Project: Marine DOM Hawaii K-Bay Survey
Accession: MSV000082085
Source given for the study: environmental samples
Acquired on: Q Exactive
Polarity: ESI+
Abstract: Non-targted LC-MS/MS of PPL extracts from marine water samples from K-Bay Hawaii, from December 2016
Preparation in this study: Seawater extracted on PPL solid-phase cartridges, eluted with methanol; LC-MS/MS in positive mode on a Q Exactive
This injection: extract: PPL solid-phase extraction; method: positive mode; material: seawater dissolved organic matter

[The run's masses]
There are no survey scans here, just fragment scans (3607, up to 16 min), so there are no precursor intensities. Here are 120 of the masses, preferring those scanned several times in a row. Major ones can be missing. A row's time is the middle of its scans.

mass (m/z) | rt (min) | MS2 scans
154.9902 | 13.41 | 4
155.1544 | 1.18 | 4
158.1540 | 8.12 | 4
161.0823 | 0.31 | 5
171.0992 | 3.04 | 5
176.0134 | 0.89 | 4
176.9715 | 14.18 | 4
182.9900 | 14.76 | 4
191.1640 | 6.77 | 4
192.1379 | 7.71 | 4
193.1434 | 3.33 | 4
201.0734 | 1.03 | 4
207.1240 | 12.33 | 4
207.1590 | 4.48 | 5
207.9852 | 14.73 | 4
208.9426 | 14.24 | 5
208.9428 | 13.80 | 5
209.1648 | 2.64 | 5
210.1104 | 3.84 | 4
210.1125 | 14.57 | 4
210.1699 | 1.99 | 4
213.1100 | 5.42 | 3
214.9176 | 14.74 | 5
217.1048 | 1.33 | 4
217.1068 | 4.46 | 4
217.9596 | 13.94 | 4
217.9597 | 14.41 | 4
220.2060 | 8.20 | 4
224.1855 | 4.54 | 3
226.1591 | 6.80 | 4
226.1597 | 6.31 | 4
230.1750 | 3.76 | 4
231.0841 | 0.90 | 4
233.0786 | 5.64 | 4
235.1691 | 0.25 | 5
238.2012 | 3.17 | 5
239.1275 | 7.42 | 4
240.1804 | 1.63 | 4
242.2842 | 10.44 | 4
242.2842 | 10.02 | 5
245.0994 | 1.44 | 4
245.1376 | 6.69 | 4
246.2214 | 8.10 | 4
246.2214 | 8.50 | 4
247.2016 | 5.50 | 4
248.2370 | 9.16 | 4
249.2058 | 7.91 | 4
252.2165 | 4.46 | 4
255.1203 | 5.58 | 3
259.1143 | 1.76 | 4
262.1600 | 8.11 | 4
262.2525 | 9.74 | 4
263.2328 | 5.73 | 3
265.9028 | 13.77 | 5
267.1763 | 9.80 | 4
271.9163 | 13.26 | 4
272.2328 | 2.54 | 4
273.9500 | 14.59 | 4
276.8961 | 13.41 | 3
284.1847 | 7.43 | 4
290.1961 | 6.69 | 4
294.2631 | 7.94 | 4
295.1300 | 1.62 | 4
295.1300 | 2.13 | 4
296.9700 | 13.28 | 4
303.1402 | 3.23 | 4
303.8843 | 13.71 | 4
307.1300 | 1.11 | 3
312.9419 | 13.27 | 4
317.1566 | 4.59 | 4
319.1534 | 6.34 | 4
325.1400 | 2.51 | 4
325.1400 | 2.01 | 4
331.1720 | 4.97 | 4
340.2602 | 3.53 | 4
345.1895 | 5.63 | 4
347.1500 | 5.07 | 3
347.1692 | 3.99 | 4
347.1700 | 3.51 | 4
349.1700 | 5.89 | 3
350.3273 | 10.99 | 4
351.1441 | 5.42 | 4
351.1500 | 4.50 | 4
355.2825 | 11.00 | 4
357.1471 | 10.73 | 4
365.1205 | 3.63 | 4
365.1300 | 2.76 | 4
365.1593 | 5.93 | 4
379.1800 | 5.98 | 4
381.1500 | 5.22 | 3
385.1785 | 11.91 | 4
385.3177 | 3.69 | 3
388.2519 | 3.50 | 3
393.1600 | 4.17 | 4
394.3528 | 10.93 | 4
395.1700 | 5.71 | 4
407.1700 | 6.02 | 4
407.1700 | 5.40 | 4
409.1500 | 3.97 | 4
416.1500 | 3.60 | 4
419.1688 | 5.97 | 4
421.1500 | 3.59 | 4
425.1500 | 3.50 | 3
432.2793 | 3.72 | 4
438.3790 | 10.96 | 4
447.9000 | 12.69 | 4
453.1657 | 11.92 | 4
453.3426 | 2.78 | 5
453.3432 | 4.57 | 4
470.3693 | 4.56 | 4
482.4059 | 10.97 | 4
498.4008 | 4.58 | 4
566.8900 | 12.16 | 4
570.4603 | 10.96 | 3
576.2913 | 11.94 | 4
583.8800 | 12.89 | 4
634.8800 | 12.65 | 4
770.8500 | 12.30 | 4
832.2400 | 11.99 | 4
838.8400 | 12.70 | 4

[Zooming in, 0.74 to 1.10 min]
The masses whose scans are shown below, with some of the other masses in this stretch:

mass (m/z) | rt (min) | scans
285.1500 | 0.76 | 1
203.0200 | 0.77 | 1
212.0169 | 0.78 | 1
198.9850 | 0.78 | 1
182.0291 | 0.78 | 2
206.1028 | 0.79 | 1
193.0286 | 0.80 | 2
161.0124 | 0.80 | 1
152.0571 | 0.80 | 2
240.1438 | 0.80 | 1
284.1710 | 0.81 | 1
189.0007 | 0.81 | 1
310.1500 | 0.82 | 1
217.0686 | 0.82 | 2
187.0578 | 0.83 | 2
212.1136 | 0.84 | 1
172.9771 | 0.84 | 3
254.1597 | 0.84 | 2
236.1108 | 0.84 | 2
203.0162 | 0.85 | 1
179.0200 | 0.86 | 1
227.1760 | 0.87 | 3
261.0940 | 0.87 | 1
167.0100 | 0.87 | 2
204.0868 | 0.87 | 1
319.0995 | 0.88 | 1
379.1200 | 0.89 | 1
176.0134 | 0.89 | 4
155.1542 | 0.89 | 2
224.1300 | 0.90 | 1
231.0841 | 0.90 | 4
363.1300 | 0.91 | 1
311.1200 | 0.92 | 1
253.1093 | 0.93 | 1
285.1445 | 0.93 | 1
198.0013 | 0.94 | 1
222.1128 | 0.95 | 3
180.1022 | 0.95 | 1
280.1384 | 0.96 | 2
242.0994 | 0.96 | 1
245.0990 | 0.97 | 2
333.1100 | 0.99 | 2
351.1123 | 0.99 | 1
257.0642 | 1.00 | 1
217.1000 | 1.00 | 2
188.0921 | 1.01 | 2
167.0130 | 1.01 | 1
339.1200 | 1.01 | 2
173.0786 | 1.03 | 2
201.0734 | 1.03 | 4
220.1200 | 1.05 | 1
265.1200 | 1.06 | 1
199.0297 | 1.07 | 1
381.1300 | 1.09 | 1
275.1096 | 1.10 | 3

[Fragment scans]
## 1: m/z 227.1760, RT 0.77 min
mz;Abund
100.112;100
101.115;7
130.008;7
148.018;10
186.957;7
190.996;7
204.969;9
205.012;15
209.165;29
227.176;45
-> Likely formula C12H22N2O2 ([M+H]+, ion C12H23N2O2+). A better scan would help confirm this.
Fragment ions:
- m/z 227.176 C12H23N2O2+ precursor
- m/z 209.165 C12H21N2O+ loss of H2O
- m/z 100.112 C6H14N+

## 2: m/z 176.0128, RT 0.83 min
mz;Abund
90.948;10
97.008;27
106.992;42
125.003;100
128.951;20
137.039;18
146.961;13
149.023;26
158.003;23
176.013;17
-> Formula candidates: C4H6N3O3S+, score 0.56. The first would be C4H5N3O3S as [M+H]+. Mass differences fit H2O to 158.003.

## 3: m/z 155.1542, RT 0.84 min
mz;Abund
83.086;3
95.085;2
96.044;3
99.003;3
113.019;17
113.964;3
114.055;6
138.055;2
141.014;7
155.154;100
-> Ion formula C9H19N2+; adduct and structure open. A better scan would help confirm this.

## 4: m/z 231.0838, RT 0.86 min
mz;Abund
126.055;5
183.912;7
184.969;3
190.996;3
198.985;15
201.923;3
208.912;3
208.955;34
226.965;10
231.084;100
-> Reads as inorganic or metal-containing ion. A better scan would help confirm this.

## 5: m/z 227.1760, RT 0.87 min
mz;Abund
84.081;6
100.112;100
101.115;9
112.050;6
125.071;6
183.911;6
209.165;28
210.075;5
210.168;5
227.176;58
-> Likely formula C12H22N2O2 ([M+H]+, ion C12H23N2O2+).
Possible structures for C12H22N2O2 [M+H]+ (probability):
- 1,8-diazacyclotetradecane-2,7-dione, O=C1CCCCC(=O)NCCCCCCN1 (0.28)
- none of these (0.72)
Fragment ions:
- m/z 227.176 C12H23N2O2+ precursor
- m/z 209.165 C12H21N2O+ loss of H2O
- m/z 125.071 C6H9N2O+
- m/z 100.112 C6H14N+
- m/z 84.081 C5H10N+

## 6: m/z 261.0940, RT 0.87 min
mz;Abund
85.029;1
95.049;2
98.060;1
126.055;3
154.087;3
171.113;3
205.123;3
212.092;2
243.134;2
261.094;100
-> Fragments with one fitting formula: 85.029 C4H5O2+.

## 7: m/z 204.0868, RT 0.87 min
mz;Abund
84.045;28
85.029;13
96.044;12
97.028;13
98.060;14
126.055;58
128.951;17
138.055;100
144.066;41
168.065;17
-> Ion formula C8H14NO5+; adduct and structure open. Possibly formed in the source.
Fragment ions:
- m/z 168.065 C8H10NO3+ loss of 2 H2O
- m/z 144.066 C6H10NO3+ loss of C2H4O2
- m/z 138.055 C7H8NO2+
- m/z 126.055 C6H8NO2+ loss of C2H6O3
- m/z 98.060 C5H8NO+
- m/z 97.028 C5H5O2+
- m/z 96.044 C5H6NO+
- m/z 85.029 C4H5O2+
- m/z 84.045 C4H6NO+

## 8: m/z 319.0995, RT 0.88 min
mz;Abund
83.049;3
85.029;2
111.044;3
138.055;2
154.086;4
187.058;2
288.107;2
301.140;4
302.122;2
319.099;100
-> Mass differences fit C5H8O4 to 187.058. Fragments with one fitting formula: 85.029 C4H5O2+.

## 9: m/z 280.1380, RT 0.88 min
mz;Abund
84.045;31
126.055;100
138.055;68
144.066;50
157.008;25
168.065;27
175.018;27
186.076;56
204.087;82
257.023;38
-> Fragments with one fitting formula: 144.066 C6H10NO3+, 84.045 C4H6NO+. Commonly read as 84.045 (glutamate or glutamine fragment), though other structures fit.

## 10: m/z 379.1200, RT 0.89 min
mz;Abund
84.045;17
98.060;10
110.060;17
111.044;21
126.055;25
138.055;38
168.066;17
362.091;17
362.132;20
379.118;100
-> Fragments with one fitting formula: 84.045 C4H6NO+. Commonly read as 84.045 (glutamate or glutamine fragment), though other structures fit.

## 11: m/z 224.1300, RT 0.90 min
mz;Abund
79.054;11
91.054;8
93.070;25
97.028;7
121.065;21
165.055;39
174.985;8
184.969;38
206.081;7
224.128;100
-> Ion formula probably C12H18NO3+.
Fragment ions:
- m/z 224.128 C12H18NO3+ precursor
- m/z 165.055 C9H9O3+ loss of C3H9N
- m/z 121.065 C8H9O+
- m/z 97.028 C5H5O2+
- m/z 93.070 C7H9+
- m/z 91.054 C7H7+
- m/z 79.054 C6H7+

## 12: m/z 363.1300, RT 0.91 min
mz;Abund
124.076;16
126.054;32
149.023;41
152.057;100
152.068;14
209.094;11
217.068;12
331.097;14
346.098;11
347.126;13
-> Formula candidates: C16H19N4O6+, score 0.26.

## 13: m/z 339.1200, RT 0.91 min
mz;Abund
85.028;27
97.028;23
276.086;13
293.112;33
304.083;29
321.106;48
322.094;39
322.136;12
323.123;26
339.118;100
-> Ion formula probably C15H19N2O7+. A better scan would help confirm this.
Fragment ions:
- m/z 339.118 C15H19N2O7+ precursor
- m/z 322.094 C15H16NO7+ loss of NH3
- m/z 304.083 C15H14NO6+ loss of H2O + NH3
- m/z 293.112 C14H17N2O5+ loss of CH2O2
- m/z 276.086 C14H14NO5+ loss of CH5NO2
- m/z 97.028 C5H5O2+
- m/z 85.028 C4H5O2+

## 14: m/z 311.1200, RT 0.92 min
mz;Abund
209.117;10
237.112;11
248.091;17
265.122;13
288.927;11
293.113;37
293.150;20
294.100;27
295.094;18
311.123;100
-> No annotation.

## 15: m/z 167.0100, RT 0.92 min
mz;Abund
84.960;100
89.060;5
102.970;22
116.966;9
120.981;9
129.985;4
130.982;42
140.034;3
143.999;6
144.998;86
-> Reads as inorganic or metal-containing ion.

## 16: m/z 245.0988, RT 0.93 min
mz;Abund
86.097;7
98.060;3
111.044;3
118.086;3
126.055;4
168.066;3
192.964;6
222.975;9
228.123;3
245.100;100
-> No confident match or formula.

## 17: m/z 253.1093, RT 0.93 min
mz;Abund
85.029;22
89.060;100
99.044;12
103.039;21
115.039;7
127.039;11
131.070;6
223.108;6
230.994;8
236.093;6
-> Fragments with one fitting formula: 103.039 C4H7O3+, 89.060 C4H9O2+. Commonly read as 89.060 (polyethylene glycol unit), though other structures fit.

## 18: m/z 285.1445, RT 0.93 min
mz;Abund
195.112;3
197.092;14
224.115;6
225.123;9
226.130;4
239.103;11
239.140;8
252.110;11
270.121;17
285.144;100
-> Likely Palythene, CC=CNC1=C(OC)C(=NCC(=O)O)CC(O)(CO)C1 (C13H20N2O5, [M+H]+). Class: Carboxylic acids and derivatives.
Possible structures for C13H20N2O5 [M+H]+ (probability):
- Palythene, CC=CNC1=C(OC)C(=NCC(=O)O)CC(O)(CO)C1 (0.73)
- none of these (0.27)
Fragment ions:
- m/z 285.144 C13H21N2O5+ precursor
- m/z 270.121 C12H18N2O5+•
- m/z 252.110 C12H16N2O4+•
- m/z 239.140 C12H19N2O3+ loss of CH2O2
- m/z 239.103 C11H15N2O4+ loss of C2H6O
- m/z 225.123 C11H17N2O3+ loss of C2H4O2
- m/z 224.115 C11H16N2O3+•
- m/z 197.092 C9H13N2O3+ loss of C4H8O2
- m/z 195.112 C10H15N2O2+ loss of C3H6O3

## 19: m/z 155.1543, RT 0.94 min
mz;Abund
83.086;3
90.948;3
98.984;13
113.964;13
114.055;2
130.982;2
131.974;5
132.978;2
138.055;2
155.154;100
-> Ion formula C9H19N2+; adduct and structure open. A better scan would help confirm this.

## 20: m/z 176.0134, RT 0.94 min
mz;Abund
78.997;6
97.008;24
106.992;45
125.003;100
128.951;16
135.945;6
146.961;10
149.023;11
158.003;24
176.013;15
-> Formula candidates: C4H6N3O3S+, score 0.36. Mass differences fit H2O to 158.003.

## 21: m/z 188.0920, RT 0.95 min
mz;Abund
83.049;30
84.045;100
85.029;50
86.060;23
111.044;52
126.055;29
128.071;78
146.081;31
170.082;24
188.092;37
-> Ion formula C8H14NO4+; adduct and structure open.
Fragment ions:
- m/z 188.092 C8H14NO4+ precursor
- m/z 170.082 C8H12NO3+ loss of H2O
- m/z 146.081 C6H12NO3+ loss of C2H2O
- m/z 128.071 C6H10NO2+ loss of C2H4O2
- m/z 126.055 C6H8NO2+ loss of C2H6O2
- m/z 111.044 C6H7O2+ loss of C2H7NO2
- m/z 86.060 C4H8NO+
- m/z 85.029 C4H5O2+
- m/z 84.045 C4H6NO+
- m/z 83.049 C5H7O+

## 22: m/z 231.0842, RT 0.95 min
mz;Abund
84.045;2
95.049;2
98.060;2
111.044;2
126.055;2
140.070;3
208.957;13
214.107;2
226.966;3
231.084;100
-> Reads as inorganic or metal-containing ion. A better scan would help confirm this.

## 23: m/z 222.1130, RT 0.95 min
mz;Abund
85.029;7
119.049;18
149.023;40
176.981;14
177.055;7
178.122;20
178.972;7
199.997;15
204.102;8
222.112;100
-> Ion formula probably C12H16NO3+.
Fragment ions:
- m/z 222.112 C12H16NO3+ precursor
- m/z 204.102 C12H14NO2+ loss of H2O
- m/z 178.122 C11H16NO+ loss of CO2
- m/z 177.055 C10H9O3+ loss of C2H7N
- m/z 149.023 C8H5O3+ loss of C4H11N
- m/z 119.049 C8H7O+
- m/z 85.029 C4H5O2+

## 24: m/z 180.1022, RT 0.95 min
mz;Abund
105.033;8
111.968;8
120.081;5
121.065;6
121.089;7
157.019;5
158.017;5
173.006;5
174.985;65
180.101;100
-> Likely formula C10H13NO2 ([M+H]+, ion C10H14NO2+).

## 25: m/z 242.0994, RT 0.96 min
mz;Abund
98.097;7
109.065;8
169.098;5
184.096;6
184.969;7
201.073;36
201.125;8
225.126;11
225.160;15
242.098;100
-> Likely formula C9H17NO5 ([M+Na]+, ion C9H17NNaO5+). Class: Organooxygen compounds. This ion alone may not settle the call.
Fragment ions:
- m/z 242.098 C9H17NNaO5+ precursor
- m/z 201.073 C7H14NaO5+ loss of C2H3N
- m/z 184.096 C9H14NO3+
- m/z 109.065 C7H9O+
- m/z 98.097 C6H12N+

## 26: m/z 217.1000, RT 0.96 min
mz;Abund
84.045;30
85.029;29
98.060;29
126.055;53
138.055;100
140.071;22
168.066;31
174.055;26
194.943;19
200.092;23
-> Fragments with one fitting formula: 85.029 C4H5O2+, 84.045 C4H6NO+. Commonly read as 84.045 (glutamate or glutamine fragment), though other structures fit.

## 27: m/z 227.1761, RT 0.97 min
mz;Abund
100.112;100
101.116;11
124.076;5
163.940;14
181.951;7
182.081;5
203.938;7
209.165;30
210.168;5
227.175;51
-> Likely formula C12H22N2O2 ([M+H]+, ion C12H23N2O2+). A better scan would help confirm this.
Possible structures for C12H22N2O2 [M+H]+ (probability):
- 1,8-diazacyclotetradecane-2,7-dione, O=C1CCCCC(=O)NCCCCCCN1 (0.39)
- none of these (0.61)
Fragment ions:
- m/z 227.175 C12H23N2O2+ precursor
- m/z 209.165 C12H21N2O+ loss of H2O
- m/z 124.076 C7H10NO+
- m/z 100.112 C6H14N+

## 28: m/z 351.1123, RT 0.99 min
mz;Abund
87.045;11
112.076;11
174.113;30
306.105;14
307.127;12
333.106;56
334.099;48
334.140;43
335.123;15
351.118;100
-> Fragments with one fitting formula: 87.045 C4H7O2+.

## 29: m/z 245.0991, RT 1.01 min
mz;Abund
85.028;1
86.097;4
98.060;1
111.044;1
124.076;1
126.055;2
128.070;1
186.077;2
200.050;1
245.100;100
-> Fragments with one fitting formula: 86.097 C5H12N+. Commonly read as 86.097 (leucine or isoleucine immonium), though other structures fit.

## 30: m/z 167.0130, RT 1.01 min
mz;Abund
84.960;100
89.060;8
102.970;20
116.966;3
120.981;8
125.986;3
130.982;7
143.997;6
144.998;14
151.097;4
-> Reads as inorganic or metal-containing ion.

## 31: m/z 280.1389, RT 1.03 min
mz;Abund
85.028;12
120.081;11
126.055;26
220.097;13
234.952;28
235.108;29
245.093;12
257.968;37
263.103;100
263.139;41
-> Fragments with one fitting formula: 120.081 C8H10N+, 85.028 C4H5O2+.

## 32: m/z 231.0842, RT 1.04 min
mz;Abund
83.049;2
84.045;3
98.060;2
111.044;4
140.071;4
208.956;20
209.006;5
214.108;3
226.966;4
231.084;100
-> Reads as inorganic or metal-containing ion. A better scan would help confirm this.

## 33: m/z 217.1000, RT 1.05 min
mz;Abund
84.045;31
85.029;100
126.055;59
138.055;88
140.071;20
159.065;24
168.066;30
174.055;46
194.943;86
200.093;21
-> Fragments with one fitting formula: 85.029 C4H5O2+, 84.045 C4H6NO+. Commonly read as 84.045 (glutamate or glutamine fragment), though other structures fit.

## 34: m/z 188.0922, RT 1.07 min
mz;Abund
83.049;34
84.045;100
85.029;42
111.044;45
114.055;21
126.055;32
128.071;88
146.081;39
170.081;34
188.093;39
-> Ion formula C8H14NO4+; adduct and structure open. Class: Organooxygen compounds.
Fragment ions:
- m/z 188.093 C8H14NO4+ precursor
- m/z 170.081 C8H12NO3+ loss of H2O
- m/z 146.081 C6H12NO3+ loss of C2H2O
- m/z 128.071 C6H10NO2+ loss of C2H4O2
- m/z 126.055 C6H8NO2+ loss of C2H6O2
- m/z 114.055 C5H8NO2+ loss of C3H6O2
- m/z 111.044 C6H7O2+ loss of C2H7NO2
- m/z 85.029 C4H5O2+
- m/z 84.045 C4H6NO+
- m/z 83.049 C5H7O+

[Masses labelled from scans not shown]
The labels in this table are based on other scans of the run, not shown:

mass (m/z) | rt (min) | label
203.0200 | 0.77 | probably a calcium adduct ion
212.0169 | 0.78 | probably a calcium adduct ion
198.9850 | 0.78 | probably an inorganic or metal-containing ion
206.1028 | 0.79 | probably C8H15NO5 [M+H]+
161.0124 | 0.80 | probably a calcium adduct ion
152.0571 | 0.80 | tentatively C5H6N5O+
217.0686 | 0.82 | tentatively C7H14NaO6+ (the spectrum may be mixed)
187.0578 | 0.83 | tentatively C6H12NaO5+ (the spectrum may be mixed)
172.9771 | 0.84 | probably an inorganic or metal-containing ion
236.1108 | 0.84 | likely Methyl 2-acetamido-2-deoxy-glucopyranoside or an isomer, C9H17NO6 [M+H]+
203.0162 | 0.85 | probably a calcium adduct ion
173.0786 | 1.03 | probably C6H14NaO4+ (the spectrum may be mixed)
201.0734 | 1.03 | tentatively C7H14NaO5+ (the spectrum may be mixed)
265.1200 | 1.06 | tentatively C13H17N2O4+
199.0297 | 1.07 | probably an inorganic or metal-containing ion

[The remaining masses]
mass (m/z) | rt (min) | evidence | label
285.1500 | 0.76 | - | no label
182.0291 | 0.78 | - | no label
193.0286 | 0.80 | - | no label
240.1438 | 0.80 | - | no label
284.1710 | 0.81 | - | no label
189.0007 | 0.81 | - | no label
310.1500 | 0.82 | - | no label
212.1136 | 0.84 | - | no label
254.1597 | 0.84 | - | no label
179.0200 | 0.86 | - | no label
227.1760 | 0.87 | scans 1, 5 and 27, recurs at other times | probably C12H22N2O2 [M+H]+ (perhaps background, or a peak's tail)
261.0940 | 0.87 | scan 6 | no label
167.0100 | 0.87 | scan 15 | probably an inorganic or metal-containing ion
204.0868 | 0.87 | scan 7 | C8H14NO5+
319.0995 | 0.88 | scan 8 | no label
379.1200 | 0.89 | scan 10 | no label
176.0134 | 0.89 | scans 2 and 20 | no label
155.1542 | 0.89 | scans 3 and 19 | probably C9H19N2+
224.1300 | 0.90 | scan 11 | tentatively C12H18NO3+
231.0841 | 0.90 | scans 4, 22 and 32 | probably an inorganic or metal-containing ion
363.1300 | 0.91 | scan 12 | no label
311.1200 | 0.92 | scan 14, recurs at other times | no label (perhaps background, or a peak's tail)
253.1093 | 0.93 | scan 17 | no label
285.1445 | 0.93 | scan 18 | likely Palythene, C13H20N2O5 [M+H]+
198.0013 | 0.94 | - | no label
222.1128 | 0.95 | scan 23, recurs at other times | tentatively C12H16NO3+ (perhaps background, or a peak's tail)
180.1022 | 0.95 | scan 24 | probably C10H13NO2 [M+H]+
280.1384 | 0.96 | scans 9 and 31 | no label
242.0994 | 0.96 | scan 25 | probably C9H17NO5 [M+Na]+
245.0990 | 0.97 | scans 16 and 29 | no label
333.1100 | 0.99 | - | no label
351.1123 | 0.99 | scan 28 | no label
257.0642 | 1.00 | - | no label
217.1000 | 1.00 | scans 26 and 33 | no label
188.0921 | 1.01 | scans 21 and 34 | C8H14NO4+
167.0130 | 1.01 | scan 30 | probably an inorganic or metal-containing ion
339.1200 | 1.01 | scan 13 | tentatively C15H19N2O7+
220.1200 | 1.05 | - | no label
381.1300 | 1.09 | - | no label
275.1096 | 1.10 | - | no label